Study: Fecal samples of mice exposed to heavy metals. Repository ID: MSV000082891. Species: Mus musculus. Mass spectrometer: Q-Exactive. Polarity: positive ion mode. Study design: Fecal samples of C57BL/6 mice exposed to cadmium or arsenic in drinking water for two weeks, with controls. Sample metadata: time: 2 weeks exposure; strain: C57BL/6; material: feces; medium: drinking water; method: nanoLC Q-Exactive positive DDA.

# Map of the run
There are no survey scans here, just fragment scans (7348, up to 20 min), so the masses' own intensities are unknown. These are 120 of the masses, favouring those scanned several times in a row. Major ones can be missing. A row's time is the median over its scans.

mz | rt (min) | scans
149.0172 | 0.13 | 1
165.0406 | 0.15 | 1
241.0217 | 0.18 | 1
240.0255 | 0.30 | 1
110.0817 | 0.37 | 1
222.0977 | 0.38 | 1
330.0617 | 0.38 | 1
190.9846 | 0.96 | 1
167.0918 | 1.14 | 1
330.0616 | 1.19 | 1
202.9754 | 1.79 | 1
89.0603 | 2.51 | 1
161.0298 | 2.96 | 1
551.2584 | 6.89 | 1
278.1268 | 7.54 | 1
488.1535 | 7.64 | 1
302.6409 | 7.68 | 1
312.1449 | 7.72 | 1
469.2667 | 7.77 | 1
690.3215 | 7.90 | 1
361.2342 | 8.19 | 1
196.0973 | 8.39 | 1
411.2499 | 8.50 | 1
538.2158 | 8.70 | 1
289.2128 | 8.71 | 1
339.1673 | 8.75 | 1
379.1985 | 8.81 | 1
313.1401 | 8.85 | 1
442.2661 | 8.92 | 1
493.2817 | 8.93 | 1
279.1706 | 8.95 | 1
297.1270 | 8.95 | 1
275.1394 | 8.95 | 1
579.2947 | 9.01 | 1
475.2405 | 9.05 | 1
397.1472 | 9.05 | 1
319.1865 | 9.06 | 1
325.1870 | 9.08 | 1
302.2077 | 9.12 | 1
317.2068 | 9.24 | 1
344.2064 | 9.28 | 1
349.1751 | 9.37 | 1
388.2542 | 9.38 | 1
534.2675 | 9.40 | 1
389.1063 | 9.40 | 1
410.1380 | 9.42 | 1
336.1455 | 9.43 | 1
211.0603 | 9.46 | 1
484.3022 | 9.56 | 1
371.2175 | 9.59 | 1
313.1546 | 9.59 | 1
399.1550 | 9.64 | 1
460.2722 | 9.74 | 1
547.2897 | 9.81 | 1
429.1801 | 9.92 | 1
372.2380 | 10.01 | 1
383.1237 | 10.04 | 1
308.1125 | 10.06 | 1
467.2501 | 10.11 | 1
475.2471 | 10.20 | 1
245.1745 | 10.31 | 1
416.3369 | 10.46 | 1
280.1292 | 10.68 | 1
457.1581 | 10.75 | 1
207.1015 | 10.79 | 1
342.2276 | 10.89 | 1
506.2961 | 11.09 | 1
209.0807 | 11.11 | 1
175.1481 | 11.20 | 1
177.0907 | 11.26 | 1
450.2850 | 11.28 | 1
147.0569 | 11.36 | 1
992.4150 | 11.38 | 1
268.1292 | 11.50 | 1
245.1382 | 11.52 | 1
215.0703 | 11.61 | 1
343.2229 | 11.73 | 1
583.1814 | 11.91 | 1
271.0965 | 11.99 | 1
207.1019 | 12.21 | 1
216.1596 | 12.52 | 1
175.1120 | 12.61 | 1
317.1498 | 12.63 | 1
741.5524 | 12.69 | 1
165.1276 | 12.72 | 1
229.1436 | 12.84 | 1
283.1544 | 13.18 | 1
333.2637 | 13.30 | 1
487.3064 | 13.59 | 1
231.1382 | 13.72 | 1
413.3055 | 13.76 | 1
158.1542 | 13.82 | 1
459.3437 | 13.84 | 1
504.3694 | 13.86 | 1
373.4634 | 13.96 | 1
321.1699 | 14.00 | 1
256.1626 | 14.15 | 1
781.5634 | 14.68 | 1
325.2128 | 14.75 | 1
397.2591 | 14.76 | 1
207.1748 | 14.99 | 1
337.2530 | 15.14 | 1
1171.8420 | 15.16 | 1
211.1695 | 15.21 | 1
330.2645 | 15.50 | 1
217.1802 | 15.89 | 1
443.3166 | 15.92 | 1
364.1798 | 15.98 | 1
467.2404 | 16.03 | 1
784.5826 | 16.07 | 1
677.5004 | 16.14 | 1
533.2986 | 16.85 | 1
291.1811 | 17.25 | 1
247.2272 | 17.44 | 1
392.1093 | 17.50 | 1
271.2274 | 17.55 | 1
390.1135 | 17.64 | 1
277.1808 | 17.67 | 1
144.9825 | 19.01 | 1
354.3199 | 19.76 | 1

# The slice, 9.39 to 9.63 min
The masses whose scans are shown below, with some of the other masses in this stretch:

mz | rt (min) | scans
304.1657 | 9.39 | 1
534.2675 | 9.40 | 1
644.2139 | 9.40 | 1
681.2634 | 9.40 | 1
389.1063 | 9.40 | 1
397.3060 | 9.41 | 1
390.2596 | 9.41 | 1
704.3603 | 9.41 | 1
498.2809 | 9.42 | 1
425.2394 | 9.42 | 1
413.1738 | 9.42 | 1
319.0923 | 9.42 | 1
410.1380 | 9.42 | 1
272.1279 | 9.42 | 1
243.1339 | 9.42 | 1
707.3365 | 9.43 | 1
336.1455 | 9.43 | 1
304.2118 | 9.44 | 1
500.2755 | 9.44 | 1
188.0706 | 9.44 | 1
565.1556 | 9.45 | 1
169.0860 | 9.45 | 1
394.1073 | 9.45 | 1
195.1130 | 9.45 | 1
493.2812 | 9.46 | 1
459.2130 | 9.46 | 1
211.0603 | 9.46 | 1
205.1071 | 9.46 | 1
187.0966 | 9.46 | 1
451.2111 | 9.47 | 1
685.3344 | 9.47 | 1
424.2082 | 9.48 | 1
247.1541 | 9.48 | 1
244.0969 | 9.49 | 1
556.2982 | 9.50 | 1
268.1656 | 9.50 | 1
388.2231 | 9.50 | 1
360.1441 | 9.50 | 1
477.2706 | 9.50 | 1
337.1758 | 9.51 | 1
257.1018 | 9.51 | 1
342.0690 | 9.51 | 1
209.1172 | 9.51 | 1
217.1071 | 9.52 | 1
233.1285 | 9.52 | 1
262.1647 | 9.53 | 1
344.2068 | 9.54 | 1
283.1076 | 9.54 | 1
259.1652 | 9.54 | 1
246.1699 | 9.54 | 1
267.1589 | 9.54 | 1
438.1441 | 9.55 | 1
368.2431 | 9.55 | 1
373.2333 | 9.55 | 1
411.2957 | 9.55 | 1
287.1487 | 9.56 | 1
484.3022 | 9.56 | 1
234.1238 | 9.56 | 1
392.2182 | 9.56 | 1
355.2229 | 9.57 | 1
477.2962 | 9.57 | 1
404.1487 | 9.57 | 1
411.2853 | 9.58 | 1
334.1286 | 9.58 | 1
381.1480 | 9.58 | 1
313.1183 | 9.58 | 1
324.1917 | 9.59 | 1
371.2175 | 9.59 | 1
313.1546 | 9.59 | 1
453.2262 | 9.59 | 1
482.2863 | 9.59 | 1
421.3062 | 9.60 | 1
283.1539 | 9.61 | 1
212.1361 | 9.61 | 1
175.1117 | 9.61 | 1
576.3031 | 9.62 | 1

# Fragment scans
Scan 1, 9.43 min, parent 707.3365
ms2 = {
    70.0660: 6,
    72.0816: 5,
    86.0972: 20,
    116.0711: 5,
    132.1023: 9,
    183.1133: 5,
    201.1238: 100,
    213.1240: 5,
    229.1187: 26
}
Low-mass fragments fit 86.0972 C5H12N+, 72.0816 C4H10N+, 70.0660 C4H8N+. Commonly read as 86.0972 (leucine or isoleucine immonium), though other structures fit. No formula scored well. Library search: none.

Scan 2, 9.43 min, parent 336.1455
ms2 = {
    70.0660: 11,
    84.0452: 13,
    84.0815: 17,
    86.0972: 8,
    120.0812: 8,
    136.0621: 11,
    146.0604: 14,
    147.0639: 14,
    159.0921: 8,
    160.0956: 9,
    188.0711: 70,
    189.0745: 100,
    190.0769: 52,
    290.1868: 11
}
Low-mass fragments fit 159.0921 C10H11N2+, 120.0812 C8H10N+, 86.0972 C5H12N+, 84.0815 C5H10N+, 84.0452 C4H6NO+, 70.0660 C4H8N+. Commonly read as 84.0815 (lysine or pipecolate immonium), though other structures fit. No formula scored well. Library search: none.

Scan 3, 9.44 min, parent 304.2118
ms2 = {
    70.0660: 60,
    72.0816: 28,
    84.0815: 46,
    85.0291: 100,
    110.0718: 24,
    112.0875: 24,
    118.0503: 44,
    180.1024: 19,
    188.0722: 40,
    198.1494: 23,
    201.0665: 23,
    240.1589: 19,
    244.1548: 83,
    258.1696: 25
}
Level 3: CAR 8:0;O | C15H29NO5 | [M+H]+.
Peak assignments:
- 70.0660: C4H8N+
- 72.0816: C4H10N+
- 84.0815: C5H10N+
- 85.0291: C4H5O2+
- 118.0503: C4H8NO3+ (loss of C11H22O2)
- 198.1494: C11H20NO2+ (loss of C4H10O3)
- 244.1548: C12H22NO4+ (loss of C3H8O)
- 258.1696: C13H24NO4+ (loss of C2H6O)

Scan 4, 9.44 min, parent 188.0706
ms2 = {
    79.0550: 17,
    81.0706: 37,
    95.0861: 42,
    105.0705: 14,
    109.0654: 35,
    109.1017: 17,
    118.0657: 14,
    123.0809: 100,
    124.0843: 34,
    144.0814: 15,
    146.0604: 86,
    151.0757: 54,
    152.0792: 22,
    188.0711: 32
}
Tentative composition C11H10NO2+. Some main peaks are unassigned, so the spectrum may be mixed.

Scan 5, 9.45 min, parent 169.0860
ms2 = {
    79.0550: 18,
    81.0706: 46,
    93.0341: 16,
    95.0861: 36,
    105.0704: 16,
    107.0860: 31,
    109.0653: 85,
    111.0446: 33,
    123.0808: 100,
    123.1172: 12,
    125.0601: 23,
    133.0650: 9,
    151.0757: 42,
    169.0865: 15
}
Composition C9H13O3+; not identified further. Estimated probability 1.00.
Peak assignments:
- 79.0550: C6H7+ (loss of C3H6O3)
- 81.0706: C6H9+ (loss of C3H4O3)
- 93.0341: C6H5O+ (loss of C3H8O2)
- 95.0861: C7H11+ (loss of C2H2O3)
- 105.0704: C8H9+ (loss of CH2O2 + H2O)
- 107.0860: C8H11+ (loss of CH2O3)
- 109.0653: C7H9O+ (loss of C2H4O2)
- 111.0446: C6H7O2+ (loss of C3H6O)
- 123.0808: C8H11O+ (loss of CH2O2)
- 125.0601: C7H9O2+ (loss of C2H4O)
- 133.0650: C9H9O+ (loss of 2 H2O)
- 151.0757: C9H11O2+ (loss of H2O)
- 169.0865: precursor
Ranked candidates for C9H12O3 [M+H]+:
- 3-methyl-2-(3-oxobutyl)-2H-furan-5-one, CC(=O)CCC1OC(=O)C=C1C, p=0.09
- Epoxyoxophorone, CC1(C)CC(=O)C2OC2(C)C1=O, p=0.04
- 2-(3-oxobutyl)cyclopentane-1,3-dione, CC(=O)CCC1C(=O)CCC1=O, p=0.03
- CC(=O)CCC1=C(C)COC1=O (in silico), p=0.03
- something else, p=0.81

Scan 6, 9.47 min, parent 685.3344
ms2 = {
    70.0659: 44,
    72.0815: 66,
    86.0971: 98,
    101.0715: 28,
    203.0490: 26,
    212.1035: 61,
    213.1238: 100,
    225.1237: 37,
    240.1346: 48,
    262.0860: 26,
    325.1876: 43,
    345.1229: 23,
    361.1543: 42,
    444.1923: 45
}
Low-mass fragments fit 101.0715 C4H9N2O+, 86.0971 C5H12N+, 72.0815 C4H10N+, 70.0659 C4H8N+. Commonly read as 86.0971 (leucine or isoleucine immonium), 70.0659 (proline immonium), though other structures fit. No formula scored well. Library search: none.

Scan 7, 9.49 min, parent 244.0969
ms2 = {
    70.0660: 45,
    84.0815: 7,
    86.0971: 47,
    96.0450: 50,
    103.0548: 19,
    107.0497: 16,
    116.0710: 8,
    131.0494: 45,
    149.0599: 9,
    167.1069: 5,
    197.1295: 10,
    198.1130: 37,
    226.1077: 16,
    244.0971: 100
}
Tentative composition C14H14NO3+. Estimated probability 0.67.
Peak assignments:
- 70.0660: C4H8N+ (loss of C10H6O3)
- 96.0450: C5H6NO+ (loss of C9H8O2)
- 103.0548: C8H7+ (loss of C6H7NO3)
- 107.0497: C7H7O+ (loss of C7H7NO2)
- 131.0494: C9H7O+ (loss of C5H7NO2)
- 149.0599: C9H9O2+ (loss of C5H5NO)
- 244.0971: precursor
Ranked candidates for C14H14NO3 [M]+:
- 2-(3-hydroxypyridin-1-ium-1-yl)-3-phenylpropanoate, O=C(O)C(Cc1ccccc1)[n+]1cccc(O)c1, p=0.38
- something else, p=0.62

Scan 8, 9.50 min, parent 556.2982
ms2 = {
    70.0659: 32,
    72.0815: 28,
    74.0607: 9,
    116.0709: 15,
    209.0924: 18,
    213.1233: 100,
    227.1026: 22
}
Composition C25H42N5O9+; not identified further. Estimated probability 0.99. Class: Polypeptides.
Peak assignments:
- 70.0659: C4H8N+
- 72.0815: C4H10N+
- 74.0607: C3H8NO+
- 116.0709: C5H10NO2+
- 209.0924: C10H13N2O3+
- 213.1233: C10H17N2O3+

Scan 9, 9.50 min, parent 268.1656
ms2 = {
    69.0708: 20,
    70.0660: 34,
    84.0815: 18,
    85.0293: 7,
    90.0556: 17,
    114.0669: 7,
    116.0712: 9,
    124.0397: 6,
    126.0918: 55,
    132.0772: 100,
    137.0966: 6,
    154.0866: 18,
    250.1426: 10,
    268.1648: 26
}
Likely formula C13H21N3O3 ([M+H]+, ion C13H22N3O3+). Estimated probability 0.71. Class: Carboxylic acids and derivatives.
Peak assignments:
- 69.0708: C5H9+ (loss of C8H13N3O3)
- 70.0660: C4H8N+ (loss of C9H14N2O3)
- 84.0815: C5H10N+ (loss of C8H12N2O3)
- 85.0293: C4H5O2+ (loss of C9H17N3O)
- 90.0556: C3H8NO2+ (loss of C10H14N2O)
- 114.0669: C4H8N3O+ (loss of C9H14O2)
- 116.0712: C5H10NO2+ (loss of C8H12N2O)
- 124.0397: C6H6NO2+ (loss of C7H16N2O)
- 126.0918: C7H12NO+ (loss of C6H10N2O2)
- 132.0772: C4H10N3O2+ (loss of C9H12O)
- 137.0966: C9H13O+ (loss of C4H9N3O2)
- 154.0866: C8H12NO2+ (loss of C5H10N2O)
- 268.1648: precursor

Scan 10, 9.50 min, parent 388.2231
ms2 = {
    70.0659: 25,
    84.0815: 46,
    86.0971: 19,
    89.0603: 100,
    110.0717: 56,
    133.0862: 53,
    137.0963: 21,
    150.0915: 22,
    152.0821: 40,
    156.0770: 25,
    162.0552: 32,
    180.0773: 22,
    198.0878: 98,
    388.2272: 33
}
Tentative composition C21H30N3O4+. Estimated probability 0.78.
Peak assignments:
- 70.0659: C4H8N+
- 84.0815: C5H10N+
- 86.0971: C5H12N+
- 110.0717: C5H8N3+
- 137.0963: C9H13O+
- 150.0915: C9H12NO+
- 152.0821: C7H10N3O+
- 156.0770: C6H10N3O2+
- 162.0552: C9H8NO2+
- 180.0773: C8H10N3O2+
- 198.0878: C8H12N3O3+ (loss of C13H18O)
- 388.2272: precursor

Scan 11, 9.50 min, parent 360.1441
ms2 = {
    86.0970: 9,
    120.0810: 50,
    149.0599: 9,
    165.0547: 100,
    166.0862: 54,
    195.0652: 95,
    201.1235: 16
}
Likely formula C19H21NO6 ([M+H]+, ion C19H22NO6+). Estimated probability 0.85.
Peak assignments:
- 86.0970: C5H12N+
- 120.0810: C8H10N+
- 149.0599: C9H9O2+
- 165.0547: C9H9O3+ (loss of C10H13NO3)
- 166.0862: C9H12NO2+ (loss of C10H10O4)
- 195.0652: C10H11O4+ (loss of C9H11NO2)

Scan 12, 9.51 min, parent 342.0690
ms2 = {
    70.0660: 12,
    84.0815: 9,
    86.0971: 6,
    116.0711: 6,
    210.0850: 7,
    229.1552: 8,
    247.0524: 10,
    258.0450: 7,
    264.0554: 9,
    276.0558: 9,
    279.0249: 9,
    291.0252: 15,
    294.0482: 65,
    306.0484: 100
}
Precursor loses 2 H2O to 306.0484. Low-mass fragments fit 116.0711 C5H10NO2+, 86.0971 C5H12N+, 84.0815 C5H10N+, 70.0660 C4H8N+. No formula scored well. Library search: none.

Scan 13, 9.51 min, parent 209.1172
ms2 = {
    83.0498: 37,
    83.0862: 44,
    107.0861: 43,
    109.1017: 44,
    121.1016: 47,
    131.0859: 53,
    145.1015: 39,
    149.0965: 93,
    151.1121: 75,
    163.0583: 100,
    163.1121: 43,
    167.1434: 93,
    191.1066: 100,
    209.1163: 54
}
Precursor loses H2O to 191.1066, CH2O2 to 163.1121, C2H4O2 to 149.0965, CH2O2 + H2O to 145.1015. Low-mass fragments fit 145.1015 C11H13+, 131.0859 C10H11+, 121.1016 C9H13+, 109.1017 C8H13+, 107.0861 C8H11+, 83.0862 C6H11+, 83.0498 C5H7O+. No formula scored well. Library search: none.

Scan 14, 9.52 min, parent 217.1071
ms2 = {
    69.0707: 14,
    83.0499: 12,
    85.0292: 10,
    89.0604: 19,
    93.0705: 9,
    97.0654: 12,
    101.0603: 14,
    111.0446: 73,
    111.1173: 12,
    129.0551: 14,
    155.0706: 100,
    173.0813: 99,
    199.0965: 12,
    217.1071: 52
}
Likely formula C10H16O5 ([M+H]+, ion C10H17O5+). Estimated probability 0.70.
Peak assignments:
- 69.0707: C5H9+ (loss of C5H8O5)
- 83.0499: C5H7O+ (loss of C5H10O4)
- 85.0292: C4H5O2+ (loss of C6H12O3)
- 89.0604: C4H9O2+ (loss of C6H8O3)
- 93.0705: C7H9+ (loss of C3H8O5)
- 97.0654: C6H9O+ (loss of C4H8O4)
- 101.0603: C5H9O2+ (loss of C5H8O3)
- 111.0446: C6H7O2+ (loss of C4H10O3)
- 111.1173: C8H15+ (loss of C2H2O5)
- 129.0551: C6H9O3+ (loss of C4H8O2)
- 155.0706: C8H11O3+ (loss of C2H6O2)
- 173.0813: C8H13O4+ (loss of C2H4O)
- 199.0965: C10H15O4+ (loss of H2O)
- 217.1071: precursor

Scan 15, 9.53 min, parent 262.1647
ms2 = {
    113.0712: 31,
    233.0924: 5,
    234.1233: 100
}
Tentative composition C12H24NO5+. A better scan would help confirm this. Some main peaks are unassigned, so the spectrum may be mixed.

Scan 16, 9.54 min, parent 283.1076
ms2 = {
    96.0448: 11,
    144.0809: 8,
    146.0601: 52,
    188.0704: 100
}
Composition C16H15N2O3+; not identified further. Estimated probability 0.94.
Peak assignments:
- 96.0448: C5H6NO+ (loss of C11H9NO2)
- 144.0809: C10H10N+ (loss of C6H5NO3)
- 146.0601: C9H8NO+ (loss of C7H7NO2)
- 188.0704: C11H10NO2+ (loss of C5H5NO)
Ranked candidates for C16H15N2O3 [M]+:
- O=C(O)C(Cc1c[nH]c2ccccc12)[n+]1cccc(O)c1 (in silico), p=0.23
- something else, p=0.77

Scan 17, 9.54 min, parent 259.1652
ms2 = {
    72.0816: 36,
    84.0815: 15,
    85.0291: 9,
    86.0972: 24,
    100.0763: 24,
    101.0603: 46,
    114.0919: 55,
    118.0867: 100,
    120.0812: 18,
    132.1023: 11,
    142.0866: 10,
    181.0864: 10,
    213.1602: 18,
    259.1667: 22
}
Likely formula C12H22N2O4 ([M+H]+, ion C12H23N2O4+). Estimated probability 0.96. Class: Carboxylic acids and derivatives.
Peak assignments:
- 72.0816: C4H10N+ (loss of C8H13NO4)
- 84.0815: C5H10N+ (loss of C7H13NO4)
- 85.0291: C4H5O2+ (loss of C8H18N2O2)
- 86.0972: C5H12N+ (loss of C7H11NO4)
- 100.0763: C5H10NO+ (loss of C7H13NO3)
- 101.0603: C5H9O2+ (loss of C7H14N2O2)
- 114.0919: C6H12NO+ (loss of C6H11NO3)
- 118.0867: C5H12NO2+ (loss of C7H11NO2)
- 120.0812: C8H10N+
- 132.1023: C6H14NO2+ (loss of C6H9NO2)
- 142.0866: C7H12NO2+ (loss of C5H11NO2)
- 181.0864: C10H13O3+
- 213.1602: C11H21N2O2+ (loss of CH2O2)
- 259.1667: precursor

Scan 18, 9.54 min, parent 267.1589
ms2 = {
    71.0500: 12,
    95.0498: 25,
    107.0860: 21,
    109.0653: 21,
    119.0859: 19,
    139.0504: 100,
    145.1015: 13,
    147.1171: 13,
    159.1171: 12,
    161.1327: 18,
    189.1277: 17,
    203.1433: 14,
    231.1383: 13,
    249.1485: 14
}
Likely formula C15H22O4 ([M+H]+, ion C15H23O4+). Estimated probability 0.87.
Peak assignments:
- 71.0500: C4H7O+ (loss of C11H16O3)
- 95.0498: C6H7O+ (loss of C9H16O3)
- 107.0860: C8H11+ (loss of C7H12O4)
- 109.0653: C7H9O+ (loss of C8H14O3)
- 119.0859: C9H11+ (loss of C6H12O4)
- 145.1015: C11H13+ (loss of C4H10O4)
- 147.1171: C11H15+ (loss of C4H8O4)
- 159.1171: C12H15+ (loss of C3H8O4)
- 161.1327: C12H17+ (loss of C3H6O4)
- 189.1277: C13H17O+ (loss of C2H6O3)
- 203.1433: C14H19O+ (loss of CH2O2 + H2O)
- 231.1383: C15H19O2+ (loss of 2 H2O)
- 249.1485: C15H21O3+ (loss of H2O)

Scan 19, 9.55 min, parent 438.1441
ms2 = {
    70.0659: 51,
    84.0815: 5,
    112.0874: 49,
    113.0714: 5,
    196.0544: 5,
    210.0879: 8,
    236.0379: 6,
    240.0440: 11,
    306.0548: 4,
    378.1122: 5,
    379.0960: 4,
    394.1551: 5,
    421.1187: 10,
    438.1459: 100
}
Precursor loses NH3 to 421.1187. Low-mass fragments fit 113.0714 C5H9N2O+, 84.0815 C5H10N+, 70.0659 C4H8N+. Commonly read as 70.0659 (proline immonium), though other structures fit. Candidate ion formulas, none certain: C19H17FN9O3+ 0.49; C26H20N3O4+ 0.28; C18H24N5O6S+ 0.12. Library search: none.

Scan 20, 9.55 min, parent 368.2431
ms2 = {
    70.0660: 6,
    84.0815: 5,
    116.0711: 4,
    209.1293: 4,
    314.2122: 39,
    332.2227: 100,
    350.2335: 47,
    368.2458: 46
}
Composition C20H34NO5+; not identified further. Estimated probability 0.99.
Peak assignments:
- 70.0660: C4H8N+
- 84.0815: C5H10N+
- 116.0711: C5H10NO2+
- 314.2122: C20H28NO2+ (loss of 3 H2O)
- 332.2227: C20H30NO3+ (loss of 2 H2O)
- 350.2335: C20H32NO4+ (loss of H2O)
- 368.2458: precursor

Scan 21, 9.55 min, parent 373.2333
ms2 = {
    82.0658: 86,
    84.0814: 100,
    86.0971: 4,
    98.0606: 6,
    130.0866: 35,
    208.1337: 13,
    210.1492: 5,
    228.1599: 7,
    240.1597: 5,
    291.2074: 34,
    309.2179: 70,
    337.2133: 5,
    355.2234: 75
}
Likely formula C18H32N2O6 ([M+H]+, ion C18H33N2O6+). Estimated probability 0.94. Class: Carboxylic acids and derivatives.
Peak assignments:
- 82.0658: C5H8N+
- 84.0814: C5H10N+
- 86.0971: C5H12N+
- 98.0606: C5H8NO+
- 130.0866: C6H12NO2+
- 208.1337: C12H18NO2+ (loss of C6H15NO4)
- 210.1492: C12H20NO2+ (loss of C6H13NO4)
- 228.1599: C12H22NO3+ (loss of C6H11NO3)
- 240.1597: C13H22NO3+ (loss of C5H11NO3)
- 291.2074: C17H27N2O2+
- 309.2179: C17H29N2O3+ (loss of CH2O2 + H2O)
- 337.2133: C18H29N2O4+ (loss of 2 H2O)
- 355.2234: C18H31N2O5+ (loss of H2O)

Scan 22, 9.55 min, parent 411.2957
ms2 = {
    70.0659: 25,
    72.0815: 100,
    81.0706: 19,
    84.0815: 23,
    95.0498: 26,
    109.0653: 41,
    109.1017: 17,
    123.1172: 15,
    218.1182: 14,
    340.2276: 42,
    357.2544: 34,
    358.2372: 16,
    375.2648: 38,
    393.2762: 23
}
Low-mass fragments fit 123.1172 C9H15+, 109.1017 C8H13+, 95.0498 C6H7O+, 84.0815 C5H10N+, 81.0706 C6H9+, 72.0815 C4H10N+, 70.0659 C4H8N+. Commonly read as 84.0815 (lysine or pipecolate immonium), 70.0659 (proline immonium), though other structures fit. No formula scored well. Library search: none.

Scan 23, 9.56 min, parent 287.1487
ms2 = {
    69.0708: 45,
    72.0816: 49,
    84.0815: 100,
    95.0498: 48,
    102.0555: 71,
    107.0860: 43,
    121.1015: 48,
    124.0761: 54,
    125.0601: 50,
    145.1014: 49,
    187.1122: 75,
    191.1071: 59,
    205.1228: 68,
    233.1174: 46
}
Precursor loses 3 H2O to 233.1174, C6H12O6 to 107.0860. Low-mass fragments fit 121.1015 C9H13+, 107.0860 C8H11+, 102.0555 C4H8NO2+, 95.0498 C6H7O+, 84.0815 C5H10N+, 72.0816 C4H10N+, 69.0708 C5H9+. Commonly read as 84.0815 (lysine or pipecolate immonium), though other structures fit. No formula scored well. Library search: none.

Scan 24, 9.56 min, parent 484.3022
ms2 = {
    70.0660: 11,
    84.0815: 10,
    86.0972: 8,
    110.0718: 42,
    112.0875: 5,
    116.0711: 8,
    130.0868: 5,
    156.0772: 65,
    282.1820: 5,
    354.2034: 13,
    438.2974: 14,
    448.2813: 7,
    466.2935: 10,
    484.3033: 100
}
Tentative composition C24H42N3O7+. Another ion of the same compound would help confirm this. Estimated probability 0.63.
Peak assignments:
- 70.0660: C4H8N+
- 84.0815: C5H10N+
- 86.0972: C5H12N+
- 110.0718: C5H8N3+
- 112.0875: C5H10N3+
- 116.0711: C5H10NO2+
- 130.0868: C6H12NO2+
- 156.0772: C6H10N3O2+
- 282.1820: C14H24N3O3+
- 354.2034: C17H28N3O5+ (loss of C7H14O2)
- 438.2974: C23H40N3O5+ (loss of CH2O2)
- 448.2813: C24H38N3O5+ (loss of 2 H2O)
- 466.2935: C24H40N3O6+ (loss of H2O)
- 484.3033: precursor

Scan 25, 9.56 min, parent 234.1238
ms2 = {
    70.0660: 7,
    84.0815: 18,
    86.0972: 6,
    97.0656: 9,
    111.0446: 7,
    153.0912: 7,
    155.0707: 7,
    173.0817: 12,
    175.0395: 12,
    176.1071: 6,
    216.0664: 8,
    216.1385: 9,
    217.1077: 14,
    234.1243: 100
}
Low-mass fragments fit 111.0446 C6H7O2+, 97.0656 C6H9O+, 86.0972 C5H12N+, 84.0815 C5H10N+, 70.0660 C4H8N+. Commonly read as 86.0972 (leucine or isoleucine immonium), 84.0815 (lysine or pipecolate immonium), 70.0660 (proline immonium), though other structures fit. No formula scored well. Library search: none.

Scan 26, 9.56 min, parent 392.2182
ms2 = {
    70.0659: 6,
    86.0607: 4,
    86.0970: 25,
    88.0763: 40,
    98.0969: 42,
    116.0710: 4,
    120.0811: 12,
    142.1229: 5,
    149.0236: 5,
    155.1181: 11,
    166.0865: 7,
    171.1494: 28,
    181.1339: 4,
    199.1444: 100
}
Tentative composition C20H30N3O5+. Estimated probability 0.62.
Peak assignments:
- 70.0659: C4H8N+
- 86.0607: C4H8NO+
- 86.0970: C5H12N+
- 88.0763: C4H10NO+
- 98.0969: C6H12N+
- 116.0710: C5H10NO2+
- 120.0811: C8H10N+
- 142.1229: C8H16NO+
- 149.0236: C8H5O3+
- 155.1181: C8H15N2O+
- 166.0865: C9H12NO2+
- 171.1494: C9H19N2O+
- 181.1339: C10H17N2O+
- 199.1444: C10H19N2O2+ (loss of C10H11NO3)

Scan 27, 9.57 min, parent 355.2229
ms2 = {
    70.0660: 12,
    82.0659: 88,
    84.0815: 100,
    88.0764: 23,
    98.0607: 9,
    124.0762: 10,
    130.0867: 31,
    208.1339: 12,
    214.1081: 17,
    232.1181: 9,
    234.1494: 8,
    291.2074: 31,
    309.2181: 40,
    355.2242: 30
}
Elutes with scan 21, and together they fit one molecule, C18H32N2O6, as [M+H]+ there and [M+H-H2O]+ here. That would make the ion C18H31N2O5+.
Peak assignments:
- 70.0660: C4H8N+
- 82.0659: C5H8N+
- 84.0815: C5H10N+
- 88.0764: C4H10NO+
- 98.0607: C5H8NO+
- 124.0762: C7H10NO+
- 130.0867: C6H12NO2+
- 208.1339: C12H18NO2+ (loss of C6H13NO3)
- 214.1081: C10H16NO4+ (loss of C8H15NO)
- 232.1181: C10H18NO5+ (loss of C8H13N)
- 234.1494: C14H20NO2+ (loss of C4H11NO3)
- 291.2074: C17H27N2O2+ (loss of CH2O2 + H2O)
- 309.2181: C17H29N2O3+ (loss of CH2O2)
- 355.2242: precursor

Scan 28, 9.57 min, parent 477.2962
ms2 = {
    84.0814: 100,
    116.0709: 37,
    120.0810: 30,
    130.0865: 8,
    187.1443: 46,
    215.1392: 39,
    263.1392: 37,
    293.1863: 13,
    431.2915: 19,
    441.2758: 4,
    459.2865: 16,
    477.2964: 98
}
Composition C26H41N2O6+; not identified further. Estimated probability 0.99.
Peak assignments:
- 84.0814: C5H10N+
- 116.0709: C5H10NO2+
- 120.0810: C8H10N+
- 130.0865: C6H12NO2+
- 187.1443: C9H19N2O2+
- 215.1392: C10H19N2O3+
- 263.1392: C14H19N2O3+
- 293.1863: C16H25N2O3+ (loss of C10H16O3)
- 431.2915: C25H39N2O4+ (loss of CH2O2)
- 441.2758: C26H37N2O4+ (loss of 2 H2O)
- 459.2865: C26H39N2O5+ (loss of H2O)
- 477.2964: precursor
Ranked candidates:
- CCCCCC(O)C=CC1=C(CC=CCCCC(=O)O)C(C)(O)N(CCCCC(N)C(=O)O)C1=O as [M+H-H2O]+, p=0.08
- CCCCCC(=O)C=CC1=C(CC=CCCCC(=O)O)C(C)N(CCCCC(N)C(=O)O)C1=O as [M+H]+ (in silico), p=0.04
- something else, p=0.88

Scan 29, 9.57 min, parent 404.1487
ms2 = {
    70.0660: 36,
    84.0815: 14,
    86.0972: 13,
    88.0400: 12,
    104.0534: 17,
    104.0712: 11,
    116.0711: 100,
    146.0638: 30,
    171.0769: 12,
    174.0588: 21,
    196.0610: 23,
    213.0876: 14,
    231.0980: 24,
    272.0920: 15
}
Likely formula C16H25N3O7S ([M+H]+, ion C16H26N3O7S+). Estimated probability 0.98. Class: Carboxylic acids and derivatives.
Peak assignments:
- 70.0660: C4H8N+
- 84.0815: C5H10N+
- 86.0972: C5H12N+
- 88.0400: C3H6NO2+
- 104.0534: C4H10NS+
- 104.0712: C4H10NO2+
- 116.0711: C5H10NO2+
- 146.0638: C6H12NOS+
- 171.0769: C7H11N2O3+
- 174.0588: C7H12NO2S+
- 196.0610: C9H10NO4+
- 213.0876: C9H13N2O4+ (loss of C7H13NO3S)
- 231.0980: C9H15N2O5+ (loss of C7H11NO2S)
Ranked candidates for C16H25N3O7S [M+H]+:
- CSCCC(NC(C)=O)C(=O)NC(CC(=O)O)C(=O)N1CCCC1C(=O)O (in silico), p=0.22
- something else, p=0.78

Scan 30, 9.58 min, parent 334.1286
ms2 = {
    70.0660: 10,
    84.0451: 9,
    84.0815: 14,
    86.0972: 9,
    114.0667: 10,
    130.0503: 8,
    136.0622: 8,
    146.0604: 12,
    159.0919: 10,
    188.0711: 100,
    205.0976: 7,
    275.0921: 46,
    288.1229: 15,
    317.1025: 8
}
Likely formula C17H19NO6 ([M+H]+, ion C17H20NO6+). Estimated probability 0.97. Class: Carboxylic acids and derivatives.
Peak assignments:
- 70.0660: C4H8N+
- 84.0451: C4H6NO+
- 84.0815: C5H10N+
- 86.0972: C5H12N+
- 130.0503: C5H8NO3+
- 146.0604: C9H8NO+ (loss of C8H12O5)
- 188.0711: C11H10NO2+ (loss of C6H10O4)
- 275.0921: C15H15O5+ (loss of C2H5NO)
- 288.1229: C16H18NO4+ (loss of CH2O2)
- 317.1025: C17H17O6+ (loss of NH3)

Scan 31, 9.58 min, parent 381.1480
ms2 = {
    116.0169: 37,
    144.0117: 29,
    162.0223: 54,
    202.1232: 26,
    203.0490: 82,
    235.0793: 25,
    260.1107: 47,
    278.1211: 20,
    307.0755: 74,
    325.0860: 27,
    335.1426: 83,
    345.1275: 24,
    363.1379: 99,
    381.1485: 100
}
Likely formula C18H24N2O5S ([M+H]+, ion C18H25N2O5S+). Estimated probability 0.77.
Peak assignments:
- 116.0169: C4H6NOS+
- 144.0117: C5H6NO2S+
- 162.0223: C5H8NO3S+
- 202.1232: C13H16NO+ (loss of C5H9NO4S)
- 235.0793: C13H15O2S+ (loss of C5H10N2O3)
- 260.1107: C15H18NOS+ (loss of C3H7NO4)
- 278.1211: C15H20NO2S+ (loss of C3H5NO3)
- 307.0755: C14H15N2O4S+ (loss of C4H10O)
- 325.0860: C14H17N2O5S+ (loss of C4H8)
- 335.1426: C17H23N2O3S+ (loss of CH2O2)
- 345.1275: C18H21N2O3S+ (loss of 2 H2O)
- 363.1379: C18H23N2O4S+ (loss of H2O)
- 381.1485: precursor

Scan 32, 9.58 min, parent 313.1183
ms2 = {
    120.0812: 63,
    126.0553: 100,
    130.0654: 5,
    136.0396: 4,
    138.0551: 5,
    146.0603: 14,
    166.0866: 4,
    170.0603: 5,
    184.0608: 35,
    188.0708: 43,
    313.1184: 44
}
Tentatively Calipyridone C, Cc1cc(O)cc(=O)n1C(Cc1c[nH]c2ccccc12)C(=O)O or a related isomer (C17H16N2O4, [M+H]+). Estimated probability 0.52.
Peak assignments:
- 120.0812: C8H10N+ (loss of C9H7NO4)
- 126.0553: C6H8NO2+ (loss of C11H9NO2)
- 130.0654: C9H8N+ (loss of C8H9NO4)
- 136.0396: C7H6NO2+ (loss of C10H11NO2)
- 138.0551: C7H8NO2+ (loss of C10H9NO2)
- 146.0603: C9H8NO+ (loss of C8H9NO3)
- 166.0866: C9H12NO2+ (loss of C8H5NO2)
- 170.0603: C11H8NO+ (loss of C6H9NO3)
- 184.0608: C8H10NO4+ (loss of C9H7N)
- 188.0708: C11H10NO2+ (loss of C6H7NO2)
- 313.1184: precursor
Ranked candidates for C17H16N2O4 [M+H]+:
- Calipyridone C, Cc1cc(O)cc(=O)n1C(Cc1c[nH]c2ccccc12)C(=O)O, p=0.49
- 2-(2,6-dihydroxyanilino)-3-(1H-indol-3-yl)propanoic acid, O=C(O)C(Cc1c[nH]c2ccccc12)Nc1c(O)cccc1O, p=0.03
- something else, p=0.48

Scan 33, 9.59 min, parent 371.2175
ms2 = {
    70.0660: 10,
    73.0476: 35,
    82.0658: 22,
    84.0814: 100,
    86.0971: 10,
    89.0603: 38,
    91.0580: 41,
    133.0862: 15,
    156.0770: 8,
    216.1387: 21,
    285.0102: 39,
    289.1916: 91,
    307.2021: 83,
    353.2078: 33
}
Tentative composition C18H31N2O6+. Estimated probability 0.77.
Peak assignments:
- 70.0660: C4H8N+
- 82.0658: C5H8N+
- 84.0814: C5H10N+
- 86.0971: C5H12N+
- 89.0603: C4H9O2+
- 133.0862: C6H13O3+
- 289.1916: C17H25N2O2+
- 307.2021: C17H27N2O3+ (loss of CH2O2 + H2O)
- 353.2078: C18H29N2O5+ (loss of H2O)

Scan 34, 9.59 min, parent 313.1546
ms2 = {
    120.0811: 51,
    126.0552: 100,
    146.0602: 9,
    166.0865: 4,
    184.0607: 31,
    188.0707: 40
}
Likely formula C18H20N2O3 ([M+H]+, ion C18H21N2O3+). Estimated probability 0.76.
Peak assignments:
- 120.0811: C8H10N+ (loss of C10H11NO3)
- 126.0552: C6H8NO2+ (loss of C12H13NO)
- 146.0602: C9H8NO+ (loss of C9H13NO2)
- 166.0865: C9H12NO2+ (loss of C9H9NO)
- 188.0707: C11H10NO2+ (loss of C7H11NO)
Ranked candidates for C18H20N2O3 [M+H]+:
- Phe-Phe, NC(Cc1ccccc1)C(=O)NC(Cc1ccccc1)C(=O)O, p=0.39
- something else, p=0.61

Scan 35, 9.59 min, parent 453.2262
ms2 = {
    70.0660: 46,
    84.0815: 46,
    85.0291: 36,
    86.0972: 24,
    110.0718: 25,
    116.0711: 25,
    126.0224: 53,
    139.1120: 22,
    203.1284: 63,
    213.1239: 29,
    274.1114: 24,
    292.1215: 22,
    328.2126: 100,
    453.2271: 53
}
Likely formula C19H36N2O8S ([M+H]+, ion C19H37N2O8S+). Estimated probability 0.84.
Peak assignments:
- 70.0660: C4H8N+
- 84.0815: C5H10N+
- 85.0291: C4H5O2+
- 86.0972: C5H12N+
- 116.0711: C5H10NO2+
- 126.0224: C2H8NO3S+
- 139.1120: C9H15O+
- 203.1284: C10H19O4+
- 213.1239: C10H17N2O3+
- 274.1114: C12H20NO4S+ (loss of C7H17NO4)
- 292.1215: C12H22NO5S+ (loss of C7H15NO3)
- 328.2126: C17H30NO5+ (loss of C2H7NO3S)
- 453.2271: precursor
Ranked candidates for C19H36N2O8S [M+H]+:
- C[N+](C)(C)CC(CC(=O)[O-])OC(=O)CCCCCCCCC(=O)NCCS(=O)(=O)O (in silico), p=0.22
- something else, p=0.78

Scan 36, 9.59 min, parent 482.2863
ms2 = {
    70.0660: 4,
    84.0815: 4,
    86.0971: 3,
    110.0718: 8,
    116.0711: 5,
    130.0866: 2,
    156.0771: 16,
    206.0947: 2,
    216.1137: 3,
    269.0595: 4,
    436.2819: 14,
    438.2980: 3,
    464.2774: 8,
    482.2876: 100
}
Likely formula C24H39N3O7 ([M+H]+, ion C24H40N3O7+). Estimated probability 0.76. Class: Carboxylic acids and derivatives.
Peak assignments:
- 70.0660: C4H8N+
- 84.0815: C5H10N+
- 86.0971: C5H12N+
- 110.0718: C5H8N3+
- 116.0711: C5H10NO2+
- 130.0866: C6H12NO2+
- 156.0771: C6H10N3O2+
- 206.0947: C12H14O3+•
- 216.1137: C12H14N3O+
- 436.2819: C23H38N3O5+ (loss of CH2O2)
- 438.2980: C23H40N3O5+ (loss of CO2)
- 464.2774: C24H38N3O6+ (loss of H2O)
- 482.2876: precursor

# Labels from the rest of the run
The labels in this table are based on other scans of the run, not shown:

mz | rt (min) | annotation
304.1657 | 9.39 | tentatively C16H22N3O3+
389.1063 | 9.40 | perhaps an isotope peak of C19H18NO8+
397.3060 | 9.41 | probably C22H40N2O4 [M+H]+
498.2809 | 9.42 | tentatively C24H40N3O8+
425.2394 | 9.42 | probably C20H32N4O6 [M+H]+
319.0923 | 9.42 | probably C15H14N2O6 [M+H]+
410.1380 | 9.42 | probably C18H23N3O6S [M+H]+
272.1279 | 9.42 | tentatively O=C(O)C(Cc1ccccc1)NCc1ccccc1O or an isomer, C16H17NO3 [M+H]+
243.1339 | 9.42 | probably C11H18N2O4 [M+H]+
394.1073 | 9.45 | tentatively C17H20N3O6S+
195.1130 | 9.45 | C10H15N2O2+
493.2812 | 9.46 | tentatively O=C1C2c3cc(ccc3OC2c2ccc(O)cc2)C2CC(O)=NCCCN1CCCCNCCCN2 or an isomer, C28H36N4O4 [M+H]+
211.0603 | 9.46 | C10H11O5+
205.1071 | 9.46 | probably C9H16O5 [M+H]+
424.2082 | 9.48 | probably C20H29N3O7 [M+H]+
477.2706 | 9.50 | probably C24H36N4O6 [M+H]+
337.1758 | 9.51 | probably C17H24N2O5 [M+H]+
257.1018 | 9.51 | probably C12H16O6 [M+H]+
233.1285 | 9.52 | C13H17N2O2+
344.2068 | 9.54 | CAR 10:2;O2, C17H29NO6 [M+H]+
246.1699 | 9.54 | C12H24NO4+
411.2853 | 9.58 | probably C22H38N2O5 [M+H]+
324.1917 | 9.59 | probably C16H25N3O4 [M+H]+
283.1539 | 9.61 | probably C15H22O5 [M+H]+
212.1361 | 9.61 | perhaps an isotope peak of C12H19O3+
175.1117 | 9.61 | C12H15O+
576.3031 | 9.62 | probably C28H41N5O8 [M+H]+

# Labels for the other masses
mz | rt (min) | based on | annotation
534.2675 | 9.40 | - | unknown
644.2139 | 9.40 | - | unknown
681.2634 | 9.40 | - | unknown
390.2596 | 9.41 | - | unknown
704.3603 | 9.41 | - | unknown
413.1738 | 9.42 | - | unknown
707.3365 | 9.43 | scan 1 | unknown
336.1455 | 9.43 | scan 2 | unknown
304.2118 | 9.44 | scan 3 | CAR 8:0;O, C15H29NO5 [M+H]+
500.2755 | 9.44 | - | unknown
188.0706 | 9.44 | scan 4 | tentatively C11H10NO2+ (the spectrum may be mixed)
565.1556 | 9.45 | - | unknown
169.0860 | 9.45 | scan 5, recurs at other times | C9H13O3+ (perhaps background, or a peak's tail)
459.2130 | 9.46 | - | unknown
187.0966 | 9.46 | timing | probably [M+H-H2O]+ of the molecule that gives 205.1071 (C9H16O5)
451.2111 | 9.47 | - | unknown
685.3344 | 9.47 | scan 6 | unknown
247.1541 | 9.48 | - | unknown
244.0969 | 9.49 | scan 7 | tentatively C14H14NO3+
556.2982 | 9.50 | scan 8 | C25H42N5O9+
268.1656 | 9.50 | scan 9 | probably C13H21N3O3 [M+H]+
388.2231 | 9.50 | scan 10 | tentatively C21H30N3O4+
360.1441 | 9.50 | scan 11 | probably C19H21NO6 [M+H]+
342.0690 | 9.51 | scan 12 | unknown
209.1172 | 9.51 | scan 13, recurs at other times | unknown (perhaps background, or a peak's tail)
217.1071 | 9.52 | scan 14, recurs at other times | probably C10H16O5 [M+H]+ (perhaps background, or a peak's tail)
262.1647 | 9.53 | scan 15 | tentatively C12H24NO5+ (the spectrum may be mixed)
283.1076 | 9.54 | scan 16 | C16H15N2O3+
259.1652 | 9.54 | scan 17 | probably C12H22N2O4 [M+H]+
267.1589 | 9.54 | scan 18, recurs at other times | probably C15H22O4 [M+H]+ (perhaps background, or a peak's tail)
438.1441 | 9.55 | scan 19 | unknown
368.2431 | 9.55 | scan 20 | C20H34NO5+
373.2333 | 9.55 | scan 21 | probably C18H32N2O6 [M+H]+
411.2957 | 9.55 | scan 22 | unknown
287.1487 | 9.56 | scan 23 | unknown
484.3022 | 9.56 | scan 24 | tentatively C24H42N3O7+
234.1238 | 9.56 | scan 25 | unknown
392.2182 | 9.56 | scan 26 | tentatively C20H30N3O5+
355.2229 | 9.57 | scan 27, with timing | probably [M+H-H2O]+ of the molecule that gives 373.2333 (C18H32N2O6)
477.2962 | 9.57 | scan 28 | C26H41N2O6+
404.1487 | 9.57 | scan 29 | probably C16H25N3O7S [M+H]+
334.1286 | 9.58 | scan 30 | probably C17H19NO6 [M+H]+
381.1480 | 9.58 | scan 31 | probably C18H24N2O5S [M+H]+
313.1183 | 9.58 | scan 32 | tentatively Calipyridone C or an isomer, C17H16N2O4 [M+H]+
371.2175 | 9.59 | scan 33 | tentatively C18H31N2O6+
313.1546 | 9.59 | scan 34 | probably C18H20N2O3 [M+H]+
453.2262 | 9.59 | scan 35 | probably C19H36N2O8S [M+H]+
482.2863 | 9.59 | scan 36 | probably C24H39N3O7 [M+H]+
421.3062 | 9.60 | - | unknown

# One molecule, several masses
- At 9.46 min, 2 masses probably come from one molecule, C9H16O5: 205.1071 [M+H]+ and 187.0966 [M+H-H2O]+.
- At 9.55 min, 2 masses probably come from one molecule, C18H32N2O6: 373.2333 [M+H]+ and 355.2229 [M+H-H2O]+.